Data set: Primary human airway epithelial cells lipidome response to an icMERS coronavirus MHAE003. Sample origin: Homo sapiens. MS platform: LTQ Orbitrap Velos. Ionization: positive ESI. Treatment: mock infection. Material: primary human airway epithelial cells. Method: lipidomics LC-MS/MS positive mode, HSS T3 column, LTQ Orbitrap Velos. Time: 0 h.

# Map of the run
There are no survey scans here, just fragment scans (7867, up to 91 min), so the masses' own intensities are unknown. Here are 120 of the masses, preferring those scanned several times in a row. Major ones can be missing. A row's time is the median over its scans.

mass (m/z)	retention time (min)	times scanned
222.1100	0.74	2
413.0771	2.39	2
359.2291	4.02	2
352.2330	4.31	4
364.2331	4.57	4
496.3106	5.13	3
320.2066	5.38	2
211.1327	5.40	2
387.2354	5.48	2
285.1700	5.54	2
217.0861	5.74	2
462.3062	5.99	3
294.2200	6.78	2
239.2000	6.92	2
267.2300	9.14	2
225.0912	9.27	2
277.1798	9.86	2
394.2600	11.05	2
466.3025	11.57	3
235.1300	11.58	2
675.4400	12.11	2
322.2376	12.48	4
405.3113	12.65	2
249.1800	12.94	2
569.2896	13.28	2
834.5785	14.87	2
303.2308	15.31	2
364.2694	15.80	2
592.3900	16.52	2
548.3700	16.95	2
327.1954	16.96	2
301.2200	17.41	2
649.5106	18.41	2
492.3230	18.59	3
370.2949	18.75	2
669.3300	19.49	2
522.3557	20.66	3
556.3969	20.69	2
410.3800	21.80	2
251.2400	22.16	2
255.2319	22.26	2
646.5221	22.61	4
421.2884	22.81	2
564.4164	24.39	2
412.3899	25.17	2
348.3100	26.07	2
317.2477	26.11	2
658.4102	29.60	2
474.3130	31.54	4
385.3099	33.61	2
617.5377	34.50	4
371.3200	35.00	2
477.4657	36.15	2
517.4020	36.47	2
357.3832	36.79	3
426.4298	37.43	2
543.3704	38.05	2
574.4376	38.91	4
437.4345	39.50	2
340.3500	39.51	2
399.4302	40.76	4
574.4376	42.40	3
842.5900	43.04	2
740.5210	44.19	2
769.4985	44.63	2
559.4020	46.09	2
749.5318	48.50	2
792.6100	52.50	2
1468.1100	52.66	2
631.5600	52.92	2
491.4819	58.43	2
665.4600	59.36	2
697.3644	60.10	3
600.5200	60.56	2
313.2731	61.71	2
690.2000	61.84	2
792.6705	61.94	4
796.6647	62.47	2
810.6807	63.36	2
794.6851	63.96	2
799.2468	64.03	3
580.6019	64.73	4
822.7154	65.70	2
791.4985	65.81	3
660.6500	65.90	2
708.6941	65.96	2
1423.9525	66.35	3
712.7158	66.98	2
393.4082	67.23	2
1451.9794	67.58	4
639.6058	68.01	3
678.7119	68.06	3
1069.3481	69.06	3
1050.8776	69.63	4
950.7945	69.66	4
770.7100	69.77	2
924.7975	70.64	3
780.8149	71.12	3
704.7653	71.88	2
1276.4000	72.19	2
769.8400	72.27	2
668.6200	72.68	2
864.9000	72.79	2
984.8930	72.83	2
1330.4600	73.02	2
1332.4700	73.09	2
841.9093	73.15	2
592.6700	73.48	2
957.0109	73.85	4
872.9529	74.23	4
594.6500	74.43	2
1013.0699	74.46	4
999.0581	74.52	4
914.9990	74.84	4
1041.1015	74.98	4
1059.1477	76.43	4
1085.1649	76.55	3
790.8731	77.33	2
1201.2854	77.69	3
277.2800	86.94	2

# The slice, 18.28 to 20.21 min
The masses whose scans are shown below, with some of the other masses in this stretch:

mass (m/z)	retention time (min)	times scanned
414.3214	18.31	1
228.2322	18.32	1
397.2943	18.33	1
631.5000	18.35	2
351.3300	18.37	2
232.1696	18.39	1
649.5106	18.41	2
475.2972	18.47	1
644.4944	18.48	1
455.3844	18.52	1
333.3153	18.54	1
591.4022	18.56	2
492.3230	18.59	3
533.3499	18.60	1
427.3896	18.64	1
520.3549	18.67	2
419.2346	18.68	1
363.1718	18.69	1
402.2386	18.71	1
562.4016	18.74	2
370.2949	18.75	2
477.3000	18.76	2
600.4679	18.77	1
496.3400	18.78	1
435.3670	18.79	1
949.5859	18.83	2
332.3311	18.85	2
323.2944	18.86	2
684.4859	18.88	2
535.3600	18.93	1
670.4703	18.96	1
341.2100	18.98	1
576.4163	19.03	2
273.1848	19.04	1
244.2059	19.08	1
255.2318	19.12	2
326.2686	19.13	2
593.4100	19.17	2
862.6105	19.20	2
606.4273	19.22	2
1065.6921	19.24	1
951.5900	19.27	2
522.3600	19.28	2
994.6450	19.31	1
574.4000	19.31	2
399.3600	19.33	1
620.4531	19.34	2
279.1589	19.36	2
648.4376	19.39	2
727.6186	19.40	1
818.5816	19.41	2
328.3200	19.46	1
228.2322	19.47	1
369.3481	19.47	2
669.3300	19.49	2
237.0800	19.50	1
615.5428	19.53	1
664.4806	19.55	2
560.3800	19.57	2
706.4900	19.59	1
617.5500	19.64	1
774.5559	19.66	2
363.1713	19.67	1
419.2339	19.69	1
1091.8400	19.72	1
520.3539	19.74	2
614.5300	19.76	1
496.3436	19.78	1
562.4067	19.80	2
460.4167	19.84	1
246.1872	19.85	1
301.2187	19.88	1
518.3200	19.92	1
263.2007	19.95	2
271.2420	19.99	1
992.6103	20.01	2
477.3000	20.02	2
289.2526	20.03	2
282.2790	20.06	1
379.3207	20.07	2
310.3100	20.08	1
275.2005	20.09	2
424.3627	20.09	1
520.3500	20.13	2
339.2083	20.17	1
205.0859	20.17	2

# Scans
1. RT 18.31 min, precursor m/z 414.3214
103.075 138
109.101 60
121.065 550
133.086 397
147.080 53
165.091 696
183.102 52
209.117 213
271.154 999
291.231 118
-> Ion C23H44NO5+, likely [M+NH4]+ of C23H40O5; structure open. Confidence 0.98.
Structure candidates for C23H40O5 [M+NH4]+, most likely first: 19% CCCCCCC(C)(C)c1ccc(OCCOCCOCCOCCO)cc1; 81% something else
Peak formulas, by exact mass: 103.075 C5H11O2+; 109.101 C8H13+; 121.065 C8H9O+; 147.080 C10H11O+; 165.091 C10H13O2+; 183.102 C10H15O3+; 209.117 C12H17O3+; 271.154 C14H23O5+

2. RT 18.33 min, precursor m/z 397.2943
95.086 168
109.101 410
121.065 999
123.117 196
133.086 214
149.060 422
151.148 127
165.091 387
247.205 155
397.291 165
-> Comes out with scan 1, and together they fit one molecule, C23H40O5, as [M+NH4]+ there and [M+H]+ here. [M+H]+ of C23H40O5; a weak lead is nonoxynol 4, CCCCCCCCCc1ccc(OCCOCCOCCOCCO)cc1 or something close to it. Confidence 0.50.
Structure candidates for C23H40O5 [M+H]+, most likely first: 8% nonoxynol 4, CCCCCCCCCc1ccc(OCCOCCOCCOCCO)cc1; 6% CCCCCCC(C)(C)c1ccc(OCCOCCOCCOCCO)cc1; 86% something else
Peak formulas, by exact mass: 95.086 C7H11+; 109.101 C8H13+; 121.065 C8H9O+; 123.117 C9H15+; 149.060 C9H9O2+; 151.148 C11H19+; 165.091 C10H13O2+; 247.205 C17H27O+; 397.291 C23H41O5+ (precursor)

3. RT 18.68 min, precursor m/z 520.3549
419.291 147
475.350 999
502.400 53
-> Tentative composition C30H51NO4P+. This scan alone may not settle the call. Much of the strong signal is not assigned to this ion.

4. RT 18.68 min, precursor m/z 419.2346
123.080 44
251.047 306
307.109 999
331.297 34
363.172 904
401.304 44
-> [M+H]+ of C24H35O4P; a weak lead is CC(C)(C)c1ccc(OP(=O)(O)Oc2ccccc2C(C)(C)C)c(C(C)(C)C)c1 or something close to it. Confidence 0.50.
Structure candidates for C24H35O4P [M+H]+, most likely first: 11% CC(C)(C)c1ccc(OP(=O)(O)Oc2ccccc2C(C)(C)C)c(C(C)(C)C)c1; 5% CC(C)(C)c1ccc(OP(=O)(O)Oc2ccc(C(C)(C)C)cc2C(C)(C)C)cc1 (in silico); 84% something else
Peak formulas, by exact mass: 123.080 C8H11O+; 251.047 C12H12O4P+; 307.109 C16H20O4P+; 363.172 C20H28O4P+ loss of C4H8

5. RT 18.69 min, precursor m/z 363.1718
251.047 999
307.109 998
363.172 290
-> Ion C20H28O4P+, likely [M+H]+ of C20H27O4P; structure open. Confidence 0.72.
Structure candidates for C20H27O4P [M+H]+, most likely first: 28% bis(4-tert-butylphenyl) hydrogen phosphate, CC(C)(C)c1ccc(OP(=O)(O)Oc2ccc(C(C)(C)C)cc2)cc1; 8% bis(2-tert-butylphenyl) hydrogen phosphate, CC(C)(C)c1ccccc1OP(=O)(O)Oc1ccccc1C(C)(C)C; 64% something else
Peak formulas, by exact mass: 251.047 C12H12O4P+; 307.109 C16H20O4P+ loss of C4H8; 363.172 C20H28O4P+ (precursor)

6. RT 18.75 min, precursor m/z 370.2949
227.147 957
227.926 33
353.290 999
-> Tentative composition C21H40NO4+. Confidence 0.69.

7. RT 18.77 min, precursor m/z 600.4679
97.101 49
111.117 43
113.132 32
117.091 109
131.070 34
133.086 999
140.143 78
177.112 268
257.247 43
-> [M+NH4]+ of C30H62O10; probably Polidocanol, CCCCCCCCCCCCOCCOCCOCCOCCOCCOCCOCCOCCOCCO or a near isomer. Confidence 0.90. Class: Organooxygen compounds.
Peak formulas, by exact mass: 97.101 C7H13+; 111.117 C8H15+; 117.091 C6H13O2+; 133.086 C6H13O3+; 177.112 C8H17O4+; 257.247 C16H33O2+

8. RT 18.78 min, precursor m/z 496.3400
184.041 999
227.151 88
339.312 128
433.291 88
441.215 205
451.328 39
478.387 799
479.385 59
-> Tentative composition C24H51NO7P+. This scan alone may not settle the call. Much of the strong signal is not assigned to this ion.

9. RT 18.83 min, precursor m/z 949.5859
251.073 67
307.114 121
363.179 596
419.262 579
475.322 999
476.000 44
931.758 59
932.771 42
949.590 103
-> Tentative composition C56H87O8P2+. This scan alone may not settle the call. Confidence 0.74.
Structure candidates for C28H43O4P [2M+H]+, most likely first: 29% bis(2,4-ditert-butylphenyl) hydrogen phosphate, CC(C)(C)c1ccc(OP(=O)(O)Oc2ccc(C(C)(C)C)cc2C(C)(C)C)c(C(C)(C)C)c1; 3% bis(2,6-ditert-butylphenyl) hydrogen phosphate, CC(C)(C)c1cccc(C(C)(C)C)c1OP(=O)(O)Oc1c(C(C)(C)C)cccc1C(C)(C)C; 68% something else
Peak formulas, by exact mass: 307.114 C23H15O+; 949.590 C56H87O8P2+ (precursor)

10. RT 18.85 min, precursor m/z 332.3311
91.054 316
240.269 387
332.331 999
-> Benzyl-dimethyl-tetradecylammonium, CCCCCCCCCCCCCC[N+](C)(C)Cc1ccccc1 or a close isomer (C23H42N, [M]+). Confidence 0.97.
Peak formulas, by exact mass: 91.054 C7H7+; 240.269 C16H34N+ loss of C7H8; 332.331 C23H42N+ (precursor)

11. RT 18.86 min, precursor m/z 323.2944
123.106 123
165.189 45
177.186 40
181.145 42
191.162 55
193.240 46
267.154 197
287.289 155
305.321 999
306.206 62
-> Composition C21H39O2+; not identified further. This scan alone may not settle the call. Much of the strong signal is not assigned to this ion.

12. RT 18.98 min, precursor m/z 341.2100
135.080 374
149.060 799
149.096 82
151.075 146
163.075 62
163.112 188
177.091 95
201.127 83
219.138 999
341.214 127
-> Composition C22H29O3+; not identified further. Confidence 1.00.
Peak formulas, by exact mass: 135.080 C9H11O+; 149.060 C9H9O2+; 149.096 C10H13O+; 151.075 C9H11O2+; 163.075 C10H11O2+; 163.112 C11H15O+; 177.091 C11H13O2+; 201.127 C14H17O+; 219.138 C14H19O2+; 341.214 C22H29O3+ (precursor)

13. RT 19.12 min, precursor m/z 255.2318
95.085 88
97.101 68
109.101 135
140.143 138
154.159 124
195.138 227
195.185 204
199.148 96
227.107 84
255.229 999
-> Fragments with one fitting formula: 109.101 C8H13+, 97.101 C7H13+, 95.085 C7H11+.

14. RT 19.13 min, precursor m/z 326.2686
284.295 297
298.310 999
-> Tentative composition C19H36NO3+. This scan alone may not settle the call.

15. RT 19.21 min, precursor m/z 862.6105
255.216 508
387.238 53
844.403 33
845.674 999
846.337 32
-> Tentative composition C42H88NO16+. This scan alone may not settle the call. Much of the strong signal is not assigned to this ion.

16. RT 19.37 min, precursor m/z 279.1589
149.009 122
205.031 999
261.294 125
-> Composition C16H23O4+; not identified further. This scan alone may not settle the call. Much of the strong signal is not assigned to this ion.

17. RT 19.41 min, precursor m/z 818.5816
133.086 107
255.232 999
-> [M+NH4]+ of C40H80O15; probably CCCCCCCCCCCCCC(=O)OCCOCCOCCOCCOCCOCCOCCOCCOCCOCCOCCOCCOCCO or a near isomer. Confidence 0.77. Class: Fatty Acyls.
Peak formulas, by exact mass: 133.086 C6H13O3+; 255.232 C16H31O2+

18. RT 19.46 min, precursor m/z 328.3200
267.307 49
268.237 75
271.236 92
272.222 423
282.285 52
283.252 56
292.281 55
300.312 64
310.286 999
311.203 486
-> Tentative composition C20H42NO2+. Confidence 0.87.

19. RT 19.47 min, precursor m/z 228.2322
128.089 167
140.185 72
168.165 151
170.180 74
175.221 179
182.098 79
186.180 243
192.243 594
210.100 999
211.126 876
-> Tentative composition C14H30NO+. This scan alone may not settle the call. Much of the strong signal is not assigned to this ion.

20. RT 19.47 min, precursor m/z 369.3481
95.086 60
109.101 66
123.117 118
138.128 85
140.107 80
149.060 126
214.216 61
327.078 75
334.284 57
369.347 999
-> Fragments with one fitting formula: 138.128 C9H16N+, 123.117 C9H15+, 109.101 C8H13+, 95.086 C7H11+.

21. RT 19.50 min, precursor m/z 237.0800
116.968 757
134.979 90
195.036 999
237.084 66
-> Likely inorganic or metal-containing ion. Confidence 0.93.

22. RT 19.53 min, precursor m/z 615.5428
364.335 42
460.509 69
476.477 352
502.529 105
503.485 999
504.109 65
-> Likely inorganic or metal-containing ion. This scan alone may not settle the call. Confidence 0.78.

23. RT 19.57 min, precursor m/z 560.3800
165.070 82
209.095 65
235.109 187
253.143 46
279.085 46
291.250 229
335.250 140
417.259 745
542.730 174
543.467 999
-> Tentative composition C29H54NO9+. This scan alone may not settle the call. Much of the strong signal is not assigned to this ion.

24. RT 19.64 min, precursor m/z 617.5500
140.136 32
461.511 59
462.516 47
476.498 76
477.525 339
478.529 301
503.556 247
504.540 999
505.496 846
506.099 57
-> Likely inorganic or metal-containing ion. This scan alone may not settle the call. Confidence 0.77.

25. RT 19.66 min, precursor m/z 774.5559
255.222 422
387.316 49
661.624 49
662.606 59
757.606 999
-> Composition C38H80NO14+; not identified further. This scan alone may not settle the call. Much of the strong signal is not assigned to this ion.

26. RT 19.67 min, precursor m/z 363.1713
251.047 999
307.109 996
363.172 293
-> Tentative composition C20H28O4P+. Confidence 0.54. Class: Organic phosphoric acids and derivatives.
Structure candidates for C20H27O4P [M+H]+, most likely first: 23% bis(4-tert-butylphenyl) hydrogen phosphate, CC(C)(C)c1ccc(OP(=O)(O)Oc2ccc(C(C)(C)C)cc2)cc1; 8% bis(2-tert-butylphenyl) hydrogen phosphate, CC(C)(C)c1ccccc1OP(=O)(O)Oc1ccccc1C(C)(C)C; 69% something else
Peak formulas, by exact mass: 251.047 C12H12O4P+; 307.109 C16H20O4P+ loss of C4H8; 363.172 C20H28O4P+ (precursor)

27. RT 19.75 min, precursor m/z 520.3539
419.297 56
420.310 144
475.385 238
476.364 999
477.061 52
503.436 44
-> Tentative composition C30H51NO4P+. This scan alone may not settle the call. Confidence 0.73.

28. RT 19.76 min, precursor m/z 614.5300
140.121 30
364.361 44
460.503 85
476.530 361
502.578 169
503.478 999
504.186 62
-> Likely inorganic or metal-containing ion. This scan alone may not settle the call. Confidence 0.78.

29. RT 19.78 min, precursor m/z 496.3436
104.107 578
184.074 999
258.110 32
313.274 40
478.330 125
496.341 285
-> Composition C24H51NO7P+; not identified further. Confidence 0.99.
Peak formulas, by exact mass: 104.107 C5H14NO+; 184.074 C5H15NO4P+; 313.274 C19H37O3+; 478.330 C24H49NO6P+ loss of H2O; 496.341 C24H51NO7P+ (precursor)

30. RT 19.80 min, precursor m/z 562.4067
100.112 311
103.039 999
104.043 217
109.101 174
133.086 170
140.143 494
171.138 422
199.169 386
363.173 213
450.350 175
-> Fragments with one fitting formula: 140.143 C9H18N+, 109.101 C8H13+, 103.039 C4H7O3+, 100.112 C6H14N+.

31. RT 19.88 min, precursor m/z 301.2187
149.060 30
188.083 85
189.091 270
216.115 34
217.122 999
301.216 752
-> Tentative composition C20H29O2+. Confidence 0.80.
Peak formulas, by exact mass: 189.091 C12H13O2+; 217.122 C14H17O2+ loss of C6H12; 301.216 C20H29O2+ (precursor)

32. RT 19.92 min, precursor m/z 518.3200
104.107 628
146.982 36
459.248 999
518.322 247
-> Likely the lipid LPC 16:0 (C24H50NO7P, [M+Na]+). Confidence 0.73.
Peak formulas, by exact mass: 104.107 C5H14NO+; 459.248 C21H41NaO7P+ loss of C3H9N; 518.322 C24H50NNaO7P+ (precursor)

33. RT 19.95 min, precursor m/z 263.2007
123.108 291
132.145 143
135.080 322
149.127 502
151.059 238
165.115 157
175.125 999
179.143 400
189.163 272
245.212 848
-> Composition C17H27O2+; not identified further. This scan alone may not settle the call. Much of the strong signal is not assigned to this ion.

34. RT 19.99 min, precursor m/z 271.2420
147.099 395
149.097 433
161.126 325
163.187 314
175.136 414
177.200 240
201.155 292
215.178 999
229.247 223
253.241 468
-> Tentative composition C20H31+. Much of the strong signal is not assigned to this ion.

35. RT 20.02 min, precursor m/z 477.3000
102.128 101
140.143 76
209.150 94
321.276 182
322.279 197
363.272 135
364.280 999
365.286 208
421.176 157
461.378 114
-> Fragments with one fitting formula: 140.143 C9H18N+, 102.128 C6H16N+.

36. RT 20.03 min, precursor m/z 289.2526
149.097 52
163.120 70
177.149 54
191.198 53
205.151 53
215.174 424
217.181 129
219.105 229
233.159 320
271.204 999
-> Composition C20H33O+; not identified further. This scan alone may not settle the call. Much of the strong signal is not assigned to this ion.

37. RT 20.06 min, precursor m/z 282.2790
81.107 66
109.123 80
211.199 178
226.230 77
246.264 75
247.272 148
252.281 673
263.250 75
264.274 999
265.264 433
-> Tentative composition C18H36NO+. Much of the strong signal is not assigned to this ion.

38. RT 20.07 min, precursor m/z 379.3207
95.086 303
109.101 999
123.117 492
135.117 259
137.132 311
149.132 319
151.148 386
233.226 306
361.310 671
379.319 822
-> Composition C24H43O3+; not identified further. Confidence 0.98.
Peak formulas, by exact mass: 95.086 C7H11+; 109.101 C8H13+; 123.117 C9H15+; 135.117 C10H15+; 137.132 C10H17+; 149.132 C11H17+; 151.148 C11H19+; 233.226 C17H29+; 361.310 C24H41O2+ loss of H2O; 379.319 C24H43O3+ (precursor)

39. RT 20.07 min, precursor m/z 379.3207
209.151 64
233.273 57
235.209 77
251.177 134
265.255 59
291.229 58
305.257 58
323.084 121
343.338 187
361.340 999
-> Composition C24H43O3+; not identified further. This scan alone may not settle the call. Much of the strong signal is not assigned to this ion.

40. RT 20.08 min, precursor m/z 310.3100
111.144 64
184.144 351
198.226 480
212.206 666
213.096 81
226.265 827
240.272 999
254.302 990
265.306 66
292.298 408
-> Tentative composition C20H40NO+. Much of the strong signal is not assigned to this ion.

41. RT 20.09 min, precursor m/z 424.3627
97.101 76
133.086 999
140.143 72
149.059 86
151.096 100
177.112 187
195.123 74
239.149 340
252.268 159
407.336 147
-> [M+NH4]+ of C22H46O6; probably Laureth-5, CCCCCCCCCCCCOCCOCCOCCOCCOCCO or a near isomer. Confidence 0.76. Class: Organooxygen compounds.
Peak formulas, by exact mass: 97.101 C7H13+; 151.096 C6H15O4+; 195.123 C8H19O5+; 239.149 C10H23O6+; 407.336 C22H47O6+ loss of NH3

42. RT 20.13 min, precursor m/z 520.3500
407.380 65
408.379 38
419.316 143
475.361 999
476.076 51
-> Tentative composition C30H51NO4P+. This scan alone may not settle the call. Confidence 0.67.

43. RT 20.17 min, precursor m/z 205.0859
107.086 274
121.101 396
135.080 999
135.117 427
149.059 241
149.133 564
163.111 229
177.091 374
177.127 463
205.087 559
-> Composition C12H13O3+; not identified further.

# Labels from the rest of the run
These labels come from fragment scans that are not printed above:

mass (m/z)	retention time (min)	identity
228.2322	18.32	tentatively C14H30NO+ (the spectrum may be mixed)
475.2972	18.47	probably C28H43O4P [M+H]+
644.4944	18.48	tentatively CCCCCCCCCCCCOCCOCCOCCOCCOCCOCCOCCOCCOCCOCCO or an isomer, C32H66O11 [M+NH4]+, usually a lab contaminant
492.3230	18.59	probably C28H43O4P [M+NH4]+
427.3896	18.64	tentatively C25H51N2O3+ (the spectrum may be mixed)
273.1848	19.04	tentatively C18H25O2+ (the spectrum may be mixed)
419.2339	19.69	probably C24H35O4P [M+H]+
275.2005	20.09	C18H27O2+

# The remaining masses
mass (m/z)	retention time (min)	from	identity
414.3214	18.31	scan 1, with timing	probably [M+NH4]+ of the molecule that gives 397.2943 (tentatively nonoxynol 4 or an isomer), usually a lab contaminant
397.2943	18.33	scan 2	tentatively nonoxynol 4 or an isomer, C23H40O5 [M+H]+, usually a lab contaminant
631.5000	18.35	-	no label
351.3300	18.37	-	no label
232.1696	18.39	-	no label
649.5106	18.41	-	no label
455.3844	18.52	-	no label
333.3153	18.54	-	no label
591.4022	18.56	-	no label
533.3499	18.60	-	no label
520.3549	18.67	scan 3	tentatively C30H51NO4P+ (the spectrum may be mixed)
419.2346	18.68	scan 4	tentatively CC(C)(C)c1ccc(OP(=O)(O)Oc2ccccc2C(C)(C)C)c(C(C)(C)C)c1 or an isomer, C24H35O4P [M+H]+, usually a lab contaminant
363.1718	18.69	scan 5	probably C20H27O4P [M+H]+
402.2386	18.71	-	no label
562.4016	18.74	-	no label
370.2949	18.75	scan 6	tentatively C21H40NO4+
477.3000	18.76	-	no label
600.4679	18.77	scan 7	likely Polidocanol or an isomer, C30H62O10 [M+NH4]+, usually a lab contaminant
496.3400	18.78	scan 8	tentatively C24H51NO7P+ (the spectrum may be mixed)
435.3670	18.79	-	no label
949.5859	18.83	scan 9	tentatively C56H87O8P2+
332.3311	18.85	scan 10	Benzyl-dimethyl-tetradecylammonium or an isomer, C23H42N [M]+, usually a lab contaminant
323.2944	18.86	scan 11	probably C21H39O2+ (the spectrum may be mixed)
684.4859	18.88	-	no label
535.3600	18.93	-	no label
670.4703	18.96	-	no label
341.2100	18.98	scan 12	C22H29O3+
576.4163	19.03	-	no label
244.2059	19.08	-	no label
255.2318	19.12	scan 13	no label
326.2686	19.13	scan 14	tentatively C19H36NO3+
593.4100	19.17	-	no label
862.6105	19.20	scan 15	tentatively C42H88NO16+ (the spectrum may be mixed)
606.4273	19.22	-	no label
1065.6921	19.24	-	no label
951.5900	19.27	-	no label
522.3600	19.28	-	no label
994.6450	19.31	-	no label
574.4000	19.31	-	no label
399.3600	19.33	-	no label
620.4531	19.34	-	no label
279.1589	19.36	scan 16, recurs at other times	probably C16H23O4+ (the spectrum may be mixed) (perhaps background, or a peak's tail)
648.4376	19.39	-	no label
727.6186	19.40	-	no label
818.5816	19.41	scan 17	likely CCCCCCCCCCCCCC(=O)OCCOCCOCCOCCOCCOCCOCCOCCOCCOCCOCCOCCOCCO or an isomer, C40H80O15 [M+NH4]+, usually a lab contaminant
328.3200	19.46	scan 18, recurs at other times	tentatively C20H42NO2+ (perhaps background, or a peak's tail)
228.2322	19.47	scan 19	tentatively C14H30NO+ (the spectrum may be mixed)
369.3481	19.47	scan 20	no label
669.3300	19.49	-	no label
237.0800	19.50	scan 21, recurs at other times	probably an inorganic or metal-containing ion (perhaps background, or a peak's tail)
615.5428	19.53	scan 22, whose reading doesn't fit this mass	no label
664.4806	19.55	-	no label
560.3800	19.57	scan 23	tentatively C29H54NO9+ (the spectrum may be mixed)
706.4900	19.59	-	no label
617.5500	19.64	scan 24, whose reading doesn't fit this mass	no label
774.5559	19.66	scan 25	probably C38H80NO14+ (the spectrum may be mixed)
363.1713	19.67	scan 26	tentatively C20H28O4P+
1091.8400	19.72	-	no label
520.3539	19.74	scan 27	tentatively C30H51NO4P+
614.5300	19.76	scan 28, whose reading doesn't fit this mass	no label
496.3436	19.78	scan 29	C24H51NO7P+
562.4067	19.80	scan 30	no label
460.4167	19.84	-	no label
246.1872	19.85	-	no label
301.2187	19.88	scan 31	tentatively C20H29O2+
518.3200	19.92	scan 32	likely LPC 16:0, C24H50NO7P [M+Na]+
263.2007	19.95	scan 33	probably C17H27O2+ (the spectrum may be mixed)
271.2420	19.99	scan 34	tentatively C20H31+ (the spectrum may be mixed)
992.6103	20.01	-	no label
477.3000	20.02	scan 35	no label
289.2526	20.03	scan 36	probably C20H33O+ (the spectrum may be mixed)
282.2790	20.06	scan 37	tentatively C18H36NO+ (the spectrum may be mixed)
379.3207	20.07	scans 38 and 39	C24H43O3+
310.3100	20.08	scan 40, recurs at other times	tentatively C20H40NO+ (the spectrum may be mixed) (perhaps background, or a peak's tail)
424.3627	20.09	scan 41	likely Laureth-5 or an isomer, C22H46O6 [M+NH4]+, usually a lab contaminant
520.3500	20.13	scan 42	tentatively C30H51NO4P+
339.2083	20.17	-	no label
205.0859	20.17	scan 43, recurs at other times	probably C12H13O3+ (perhaps background, or a peak's tail)

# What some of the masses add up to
- At 18.33 min, 2 masses probably come from one molecule, tentatively nonoxynol 4 or an isomer (C23H40O5), usually a lab contaminant: 397.2943 [M+H]+ and 414.3214 [M+NH4]+.